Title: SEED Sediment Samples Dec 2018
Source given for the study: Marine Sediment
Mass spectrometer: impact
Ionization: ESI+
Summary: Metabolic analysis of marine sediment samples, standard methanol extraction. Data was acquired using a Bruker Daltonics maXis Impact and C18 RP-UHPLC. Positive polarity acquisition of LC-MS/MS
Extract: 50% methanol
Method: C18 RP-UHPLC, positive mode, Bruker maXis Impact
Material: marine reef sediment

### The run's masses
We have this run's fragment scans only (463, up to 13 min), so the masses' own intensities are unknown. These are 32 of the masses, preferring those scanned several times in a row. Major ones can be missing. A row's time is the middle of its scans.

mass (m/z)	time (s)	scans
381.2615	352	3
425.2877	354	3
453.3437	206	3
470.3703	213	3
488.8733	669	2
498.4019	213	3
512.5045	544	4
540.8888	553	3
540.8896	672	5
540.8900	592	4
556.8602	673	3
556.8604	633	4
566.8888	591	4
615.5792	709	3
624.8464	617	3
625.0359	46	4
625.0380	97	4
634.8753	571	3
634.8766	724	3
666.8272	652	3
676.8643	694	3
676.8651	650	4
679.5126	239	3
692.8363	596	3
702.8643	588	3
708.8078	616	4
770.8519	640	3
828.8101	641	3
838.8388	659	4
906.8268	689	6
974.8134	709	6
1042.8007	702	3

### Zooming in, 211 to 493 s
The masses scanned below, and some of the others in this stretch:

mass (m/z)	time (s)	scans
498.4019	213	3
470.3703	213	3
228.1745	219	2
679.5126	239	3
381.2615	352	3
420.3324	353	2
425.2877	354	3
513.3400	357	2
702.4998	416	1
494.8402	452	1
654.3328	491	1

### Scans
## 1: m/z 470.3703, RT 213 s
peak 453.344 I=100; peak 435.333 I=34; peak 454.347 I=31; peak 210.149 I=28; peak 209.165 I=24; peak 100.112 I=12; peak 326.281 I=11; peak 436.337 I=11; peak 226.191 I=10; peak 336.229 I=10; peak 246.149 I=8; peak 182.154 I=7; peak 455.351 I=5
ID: Likely formula C24H44N4O4 ([M+NH4]+, ion C24H48N5O4+). Likely class: Lactams.
Peaks:
- 100.112 C6H14N+
- 182.154 C11H20NO+
- 209.165 C12H21N2O+
- 210.149 C12H20NO2+
- 226.191 C12H24N3O+
- 246.149 C15H20NO2+
- 326.281 C18H36N3O2+
- 336.229 C20H32O4+•
- 435.333 C24H43N4O3+ (H2O + NH3 lost)
- 453.344 C24H45N4O4+ (NH3 lost)
Ranked candidates for C24H44N4O4 [M+NH4]+:
- O=C1CCCCC(=O)NCCCCCCNC(=O)CCCCC(=O)NCCCCCCN1, p=0.45
- O=C1CCCCCNC(=O)CCCCCNC(=O)CCCCCNC(=O)CCCCCN1, p=0.05
- none of these, p=0.50

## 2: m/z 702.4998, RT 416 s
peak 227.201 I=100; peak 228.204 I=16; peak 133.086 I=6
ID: Likely CCCCCCCCCCCC(=O)OCCOCCOCCOCCOCCOCCOCCOCCOCCOCCOCCO or a close isomer (C34H68O13, [M+NH4]+). Likely class: Fatty Acyls.
Peaks:
- 133.086 C6H13O3+
- 227.201 C14H27O2+

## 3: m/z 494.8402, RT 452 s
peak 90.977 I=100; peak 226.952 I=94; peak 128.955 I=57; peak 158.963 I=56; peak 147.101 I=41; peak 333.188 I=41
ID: Reads as inorganic or metal-containing ion.

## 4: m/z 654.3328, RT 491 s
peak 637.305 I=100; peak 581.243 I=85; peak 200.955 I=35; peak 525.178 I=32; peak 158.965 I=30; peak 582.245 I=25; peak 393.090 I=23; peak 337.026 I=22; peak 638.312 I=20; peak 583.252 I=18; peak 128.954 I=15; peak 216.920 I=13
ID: Tentative composition C33H54NO8P2+.
Peaks:
- 337.026 C18H10O5P+
- 393.090 C18H21NO5P2+•
- 525.178 C25H35O8P2+
- 581.243 C29H43O8P2+ (C4H11N lost)
- 637.305 C33H51O8P2+ (NH3 lost)

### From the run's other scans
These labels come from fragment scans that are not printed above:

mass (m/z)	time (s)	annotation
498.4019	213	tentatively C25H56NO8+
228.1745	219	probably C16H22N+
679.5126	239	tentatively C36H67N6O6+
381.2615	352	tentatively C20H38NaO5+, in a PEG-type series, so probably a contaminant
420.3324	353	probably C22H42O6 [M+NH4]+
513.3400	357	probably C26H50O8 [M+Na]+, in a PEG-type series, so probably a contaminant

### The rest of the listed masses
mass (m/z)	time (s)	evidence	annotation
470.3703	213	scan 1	probably C24H44N4O4 [M+NH4]+
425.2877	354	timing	probably [M+Na]+ of the molecule that gives 420.3324 (C22H42O6)
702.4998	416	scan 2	likely CCCCCCCCCCCC(=O)OCCOCCOCCOCCOCCOCCOCCOCCOCCOCCOCCO or an isomer, C34H68O13 [M+NH4]+, usually a lab contaminant
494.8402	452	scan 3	probably an inorganic or metal-containing ion
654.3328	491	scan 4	tentatively C33H54NO8P2+

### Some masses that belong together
- At 353 s, 2 masses probably come from one molecule, C22H42O6: 420.3324 [M+NH4]+ and 425.2877 [M+Na]+.